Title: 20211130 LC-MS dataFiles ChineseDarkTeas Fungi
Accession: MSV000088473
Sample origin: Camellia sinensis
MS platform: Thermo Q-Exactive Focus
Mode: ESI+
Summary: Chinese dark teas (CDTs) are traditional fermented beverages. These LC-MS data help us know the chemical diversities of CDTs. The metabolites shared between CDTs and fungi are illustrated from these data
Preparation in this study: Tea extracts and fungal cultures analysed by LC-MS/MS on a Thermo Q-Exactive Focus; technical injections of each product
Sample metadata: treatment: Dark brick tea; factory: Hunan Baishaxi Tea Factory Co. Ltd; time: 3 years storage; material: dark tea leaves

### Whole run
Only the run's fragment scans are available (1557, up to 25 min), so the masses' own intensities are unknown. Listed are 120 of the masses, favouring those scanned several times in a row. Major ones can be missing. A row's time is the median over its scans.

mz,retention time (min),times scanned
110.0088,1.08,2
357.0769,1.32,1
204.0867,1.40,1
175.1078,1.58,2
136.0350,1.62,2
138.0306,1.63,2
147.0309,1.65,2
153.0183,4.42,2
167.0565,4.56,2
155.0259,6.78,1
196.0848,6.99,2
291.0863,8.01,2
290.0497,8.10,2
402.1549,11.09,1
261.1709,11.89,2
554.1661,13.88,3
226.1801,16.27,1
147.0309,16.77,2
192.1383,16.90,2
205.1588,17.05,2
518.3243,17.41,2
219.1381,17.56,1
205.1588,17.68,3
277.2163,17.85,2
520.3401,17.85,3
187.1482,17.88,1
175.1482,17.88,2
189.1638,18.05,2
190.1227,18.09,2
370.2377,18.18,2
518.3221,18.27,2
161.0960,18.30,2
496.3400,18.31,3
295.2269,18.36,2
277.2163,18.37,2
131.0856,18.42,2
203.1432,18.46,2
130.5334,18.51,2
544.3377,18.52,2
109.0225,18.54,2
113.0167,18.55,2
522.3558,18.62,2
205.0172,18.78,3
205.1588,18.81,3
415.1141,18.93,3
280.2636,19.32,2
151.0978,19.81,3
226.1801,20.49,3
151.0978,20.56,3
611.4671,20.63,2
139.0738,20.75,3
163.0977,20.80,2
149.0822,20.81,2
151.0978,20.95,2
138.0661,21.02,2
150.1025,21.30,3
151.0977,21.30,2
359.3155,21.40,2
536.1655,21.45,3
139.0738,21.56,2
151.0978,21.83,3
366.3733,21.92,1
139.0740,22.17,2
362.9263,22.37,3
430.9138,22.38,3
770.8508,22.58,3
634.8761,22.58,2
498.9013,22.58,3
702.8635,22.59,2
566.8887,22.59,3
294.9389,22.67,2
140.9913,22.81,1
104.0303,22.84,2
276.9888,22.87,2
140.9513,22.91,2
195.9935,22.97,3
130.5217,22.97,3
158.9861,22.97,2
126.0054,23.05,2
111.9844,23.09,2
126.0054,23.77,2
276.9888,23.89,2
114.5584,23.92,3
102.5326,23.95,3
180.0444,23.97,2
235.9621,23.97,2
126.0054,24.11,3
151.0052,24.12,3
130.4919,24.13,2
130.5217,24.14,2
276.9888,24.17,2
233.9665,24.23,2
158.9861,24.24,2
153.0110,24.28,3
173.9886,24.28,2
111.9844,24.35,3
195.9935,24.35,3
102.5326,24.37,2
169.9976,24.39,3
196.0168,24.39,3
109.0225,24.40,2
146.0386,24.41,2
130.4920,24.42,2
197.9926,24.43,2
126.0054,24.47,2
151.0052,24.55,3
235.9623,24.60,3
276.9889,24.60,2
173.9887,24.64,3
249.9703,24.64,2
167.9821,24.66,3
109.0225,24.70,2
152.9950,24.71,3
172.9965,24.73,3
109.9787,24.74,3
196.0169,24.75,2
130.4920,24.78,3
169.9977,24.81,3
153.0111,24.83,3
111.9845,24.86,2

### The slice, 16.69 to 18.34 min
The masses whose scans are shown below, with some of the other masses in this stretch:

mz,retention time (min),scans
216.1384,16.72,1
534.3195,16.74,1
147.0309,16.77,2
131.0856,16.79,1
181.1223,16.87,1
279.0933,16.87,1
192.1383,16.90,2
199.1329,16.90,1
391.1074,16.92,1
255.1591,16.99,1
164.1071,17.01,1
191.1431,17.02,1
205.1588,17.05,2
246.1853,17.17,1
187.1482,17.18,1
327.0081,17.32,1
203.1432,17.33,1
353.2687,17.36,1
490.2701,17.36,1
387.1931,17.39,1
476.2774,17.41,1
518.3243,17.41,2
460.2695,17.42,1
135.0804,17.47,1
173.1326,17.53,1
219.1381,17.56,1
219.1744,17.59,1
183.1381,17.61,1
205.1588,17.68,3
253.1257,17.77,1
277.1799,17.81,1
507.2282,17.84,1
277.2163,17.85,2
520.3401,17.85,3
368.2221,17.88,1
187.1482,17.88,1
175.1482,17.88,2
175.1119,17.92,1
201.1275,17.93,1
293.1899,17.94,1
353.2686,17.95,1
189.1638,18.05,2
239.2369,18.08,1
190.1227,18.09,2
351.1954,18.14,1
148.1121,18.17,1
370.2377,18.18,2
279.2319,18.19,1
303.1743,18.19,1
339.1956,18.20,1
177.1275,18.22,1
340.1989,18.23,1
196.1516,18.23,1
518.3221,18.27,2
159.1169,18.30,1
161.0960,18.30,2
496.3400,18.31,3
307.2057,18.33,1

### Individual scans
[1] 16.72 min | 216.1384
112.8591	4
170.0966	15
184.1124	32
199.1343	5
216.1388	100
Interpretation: Precursor loses CH4O to 184.1124, C2H6O to 170.0966. Ion C14H18NO+, likely [M+H]+ of C14H17NO; structure open. Class: Quinolines and derivatives.

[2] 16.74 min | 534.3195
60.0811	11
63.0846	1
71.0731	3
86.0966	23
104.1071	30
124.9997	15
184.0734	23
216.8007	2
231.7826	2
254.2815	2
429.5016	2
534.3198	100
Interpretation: Tentatively the lipid PC 18:2 (C26H48NO8P, [M+H]+).

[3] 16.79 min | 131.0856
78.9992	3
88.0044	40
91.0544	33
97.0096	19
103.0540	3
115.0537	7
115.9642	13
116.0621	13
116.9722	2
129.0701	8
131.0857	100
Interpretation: Ion formula probably C10H11+.

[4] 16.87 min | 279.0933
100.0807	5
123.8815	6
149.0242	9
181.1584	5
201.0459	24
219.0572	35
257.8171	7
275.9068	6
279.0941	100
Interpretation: Precursor loses C6H6 to 201.0459. Ion formula probably C18H16OP+.

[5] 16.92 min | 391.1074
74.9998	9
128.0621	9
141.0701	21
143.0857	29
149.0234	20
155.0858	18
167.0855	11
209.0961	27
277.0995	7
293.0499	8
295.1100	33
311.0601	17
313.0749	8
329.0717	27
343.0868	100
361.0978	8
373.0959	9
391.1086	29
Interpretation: By mass alone: 155.0858 C12H11+, 143.0857 C11H11+, 141.0701 C11H9+. Formula candidates: C21H21NaO4P+, score 0.33; C18H25Cl2O5+, score 0.10.

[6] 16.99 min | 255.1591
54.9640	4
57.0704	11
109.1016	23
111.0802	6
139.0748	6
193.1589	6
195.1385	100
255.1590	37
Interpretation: Precursor loses C2H4O2 to 195.1385, C6H10O4 to 109.1016. Ion C14H23O4+, likely [M+H]+ of C14H22O4; structure open.

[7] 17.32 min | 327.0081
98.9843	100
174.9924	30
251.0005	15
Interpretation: Ion formula probably C9H19Cl3O4P+.
Chance of each structure for C9H18Cl3O4P [M+H]+:
  0.39 Tris(2-chloropropyl) phosphate, CC(Cl)COP(=O)(OCC(C)Cl)OCC(C)Cl
  0.17 Tris(1-chloro-2-propyl)phosphate, CC(CCl)OP(=O)(OC(C)CCl)OC(C)CCl
  0.06 bis(1-chloropropan-2-yl) 2-chloropropyl phosphate, CC(Cl)COP(=O)(OC(C)CCl)OC(C)CCl
  0.04 1-chloropropan-2-yl bis(2-chloropropyl) phosphate, CC(Cl)COP(=O)(OCC(C)Cl)OC(C)CCl
  0.04 Tris(3-chloropropyl) phosphate, O=P(OCCCCl)(OCCCCl)OCCCCl
  0.30 not listed

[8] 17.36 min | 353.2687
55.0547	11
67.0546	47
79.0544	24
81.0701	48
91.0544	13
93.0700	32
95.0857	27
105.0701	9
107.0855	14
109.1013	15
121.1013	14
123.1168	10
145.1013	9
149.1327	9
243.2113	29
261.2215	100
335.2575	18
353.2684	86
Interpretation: Precursor loses H2O to 335.2575. Tentatively the lipid MG 18:3 (C21H36O4, [M+H]+).

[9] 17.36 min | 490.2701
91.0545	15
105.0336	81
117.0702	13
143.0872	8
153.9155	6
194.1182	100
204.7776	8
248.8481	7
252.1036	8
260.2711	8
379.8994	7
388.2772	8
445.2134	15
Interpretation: Precursor loses C2H7N to 445.2134. Ion formula probably C29H36N3O4+.

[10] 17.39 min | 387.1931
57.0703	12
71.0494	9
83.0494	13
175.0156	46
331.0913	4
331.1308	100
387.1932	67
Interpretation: Precursor loses C4H8 to 331.1308. Ion formula probably C21H27N2O5+.

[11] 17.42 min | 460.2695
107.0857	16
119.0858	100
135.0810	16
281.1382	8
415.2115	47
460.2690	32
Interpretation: Precursor loses C2H7N to 415.2115. Ion formula probably C26H38NO6+. This scan alone may not settle the call.

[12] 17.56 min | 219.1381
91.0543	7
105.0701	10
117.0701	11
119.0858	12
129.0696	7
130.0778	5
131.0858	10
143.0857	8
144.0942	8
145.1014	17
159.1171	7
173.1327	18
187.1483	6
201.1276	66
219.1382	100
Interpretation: Precursor loses H2O to 201.1276, CH2O2 to 173.1327, C2H4O2 to 159.1171. Tentatively Pterosin B, Cc1cc2c(c(C)c1CCO)C(=O)C(C)C2 or a related isomer (C14H18O2, [M+H]+).
Chance of each structure for C14H18O2 [M+H]+:
  0.46 Pterosin B, Cc1cc2c(c(C)c1CCO)C(=O)C(C)C2
  0.03 5-ethyl-3-hydroxy-3,8-dimethyl-1,2-dihydroazulen-6-one, CCc1cc2c(c(C)cc1=O)CCC2(C)O
  0.51 not listed

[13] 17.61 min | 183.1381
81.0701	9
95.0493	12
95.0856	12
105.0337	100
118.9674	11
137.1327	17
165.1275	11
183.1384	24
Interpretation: Precursor loses H2O to 165.1275, CH2O2 to 137.1327. Ion formula probably C11H19O2+. Much of the strong signal is not assigned to this ion.

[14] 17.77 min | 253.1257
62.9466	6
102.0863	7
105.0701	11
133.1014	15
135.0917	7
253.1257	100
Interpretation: Ion C14H21O2S+, likely [M+H]+ of C14H20O2S; structure open. This scan alone may not settle the call.

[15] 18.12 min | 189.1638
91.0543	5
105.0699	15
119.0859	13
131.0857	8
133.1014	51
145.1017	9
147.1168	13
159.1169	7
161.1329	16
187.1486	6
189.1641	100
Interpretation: The ion is C14H21+.
Chance of each structure for C14H22O [M+H-H2O]+:
  0.37 2,6-Di-tert-butylphenol, CC(C)(C)c1cccc(C(C)(C)C)c1O
  0.63 not listed

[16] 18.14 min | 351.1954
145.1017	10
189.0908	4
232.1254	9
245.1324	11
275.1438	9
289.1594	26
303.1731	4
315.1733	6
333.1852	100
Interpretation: The ion is C23H27O3+.

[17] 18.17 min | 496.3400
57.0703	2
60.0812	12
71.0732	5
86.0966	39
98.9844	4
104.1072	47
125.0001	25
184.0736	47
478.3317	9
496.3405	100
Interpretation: Lipid: LPC 16:0 (C24H50NO7P, [M+H]+). The spectrum gives chain length, not branching or attachment site.

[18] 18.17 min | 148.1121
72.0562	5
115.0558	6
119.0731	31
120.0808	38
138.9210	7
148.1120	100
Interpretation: Ion C10H14N+, likely [M+H]+ of C10H13N; structure open.

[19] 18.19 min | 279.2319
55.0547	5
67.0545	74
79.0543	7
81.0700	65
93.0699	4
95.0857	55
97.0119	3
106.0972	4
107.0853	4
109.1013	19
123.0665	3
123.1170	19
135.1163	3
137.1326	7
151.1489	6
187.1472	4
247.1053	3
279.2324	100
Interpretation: The ion is C18H31O2+. Class: Fatty Acyls.

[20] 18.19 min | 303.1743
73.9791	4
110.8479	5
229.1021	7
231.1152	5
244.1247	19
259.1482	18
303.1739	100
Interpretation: The ion is C22H23O+.

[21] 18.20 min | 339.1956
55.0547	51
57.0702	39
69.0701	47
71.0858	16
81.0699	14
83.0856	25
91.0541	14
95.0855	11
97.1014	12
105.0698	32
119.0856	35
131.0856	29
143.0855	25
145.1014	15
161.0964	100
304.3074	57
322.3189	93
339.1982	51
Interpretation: The ion is C22H27O3+. This ion alone may not settle the call.

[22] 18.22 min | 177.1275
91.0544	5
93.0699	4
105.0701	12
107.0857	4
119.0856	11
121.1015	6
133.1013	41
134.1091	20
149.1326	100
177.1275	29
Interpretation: The ion is C12H17O+. Class: Benzene and substituted derivatives.

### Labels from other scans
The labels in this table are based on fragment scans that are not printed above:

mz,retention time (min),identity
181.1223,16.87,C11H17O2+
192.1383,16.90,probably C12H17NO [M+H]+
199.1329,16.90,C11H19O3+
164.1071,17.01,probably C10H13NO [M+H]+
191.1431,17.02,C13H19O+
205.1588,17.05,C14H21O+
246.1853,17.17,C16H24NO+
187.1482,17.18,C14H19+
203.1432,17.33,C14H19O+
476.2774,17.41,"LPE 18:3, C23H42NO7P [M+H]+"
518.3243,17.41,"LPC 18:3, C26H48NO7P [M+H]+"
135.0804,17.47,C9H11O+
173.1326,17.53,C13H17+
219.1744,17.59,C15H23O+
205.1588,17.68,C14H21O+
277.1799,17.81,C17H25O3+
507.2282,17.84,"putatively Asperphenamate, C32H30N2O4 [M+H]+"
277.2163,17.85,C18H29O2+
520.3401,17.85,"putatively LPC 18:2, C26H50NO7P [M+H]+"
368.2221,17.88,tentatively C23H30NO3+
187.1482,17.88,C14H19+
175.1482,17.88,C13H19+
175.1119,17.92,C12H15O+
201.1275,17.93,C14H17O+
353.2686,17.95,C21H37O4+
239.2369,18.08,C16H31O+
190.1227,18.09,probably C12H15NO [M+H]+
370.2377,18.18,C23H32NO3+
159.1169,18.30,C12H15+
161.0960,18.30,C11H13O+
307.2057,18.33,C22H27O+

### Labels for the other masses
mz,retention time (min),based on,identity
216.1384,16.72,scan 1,probably C14H17NO [M+H]+
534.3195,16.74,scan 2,"tentatively PC 18:2, C26H48NO8P [M+H]+"
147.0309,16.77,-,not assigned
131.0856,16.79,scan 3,tentatively C10H11+
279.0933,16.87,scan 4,tentatively C18H16OP+
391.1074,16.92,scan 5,not assigned
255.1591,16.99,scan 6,probably C14H22O4 [M+H]+
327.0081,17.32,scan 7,tentatively C9H19Cl3O4P+
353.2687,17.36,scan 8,"tentatively MG 18:3, C21H36O4 [M+H]+"
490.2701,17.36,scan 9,tentatively C29H36N3O4+
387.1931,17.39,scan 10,tentatively C21H27N2O5+
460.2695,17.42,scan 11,tentatively C26H38NO6+
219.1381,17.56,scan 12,"tentatively Pterosin B or an isomer, C14H18O2 [M+H]+"
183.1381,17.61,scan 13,tentatively C11H19O2+ (the spectrum may be mixed)
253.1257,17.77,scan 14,probably C14H20O2S [M+H]+
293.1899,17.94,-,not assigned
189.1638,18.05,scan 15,C14H21+
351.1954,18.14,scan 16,C23H27O3+
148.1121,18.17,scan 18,probably C10H13N [M+H]+
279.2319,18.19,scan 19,C18H31O2+
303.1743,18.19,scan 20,C22H23O+
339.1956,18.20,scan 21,probably C22H27O3+
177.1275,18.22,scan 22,C12H17O+
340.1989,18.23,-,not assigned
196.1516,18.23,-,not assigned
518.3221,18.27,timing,probably [M+Na]+ of the molecule that gives 496.3400 (LPC 16:0)
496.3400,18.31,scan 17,"LPC 16:0, C24H50NO7P [M+H]+"

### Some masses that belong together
- At 18.31 min, 2 masses probably come from one molecule, LPC 16:0 (C24H50NO7P): 496.3400 [M+H]+ and 518.3221 [M+Na]+.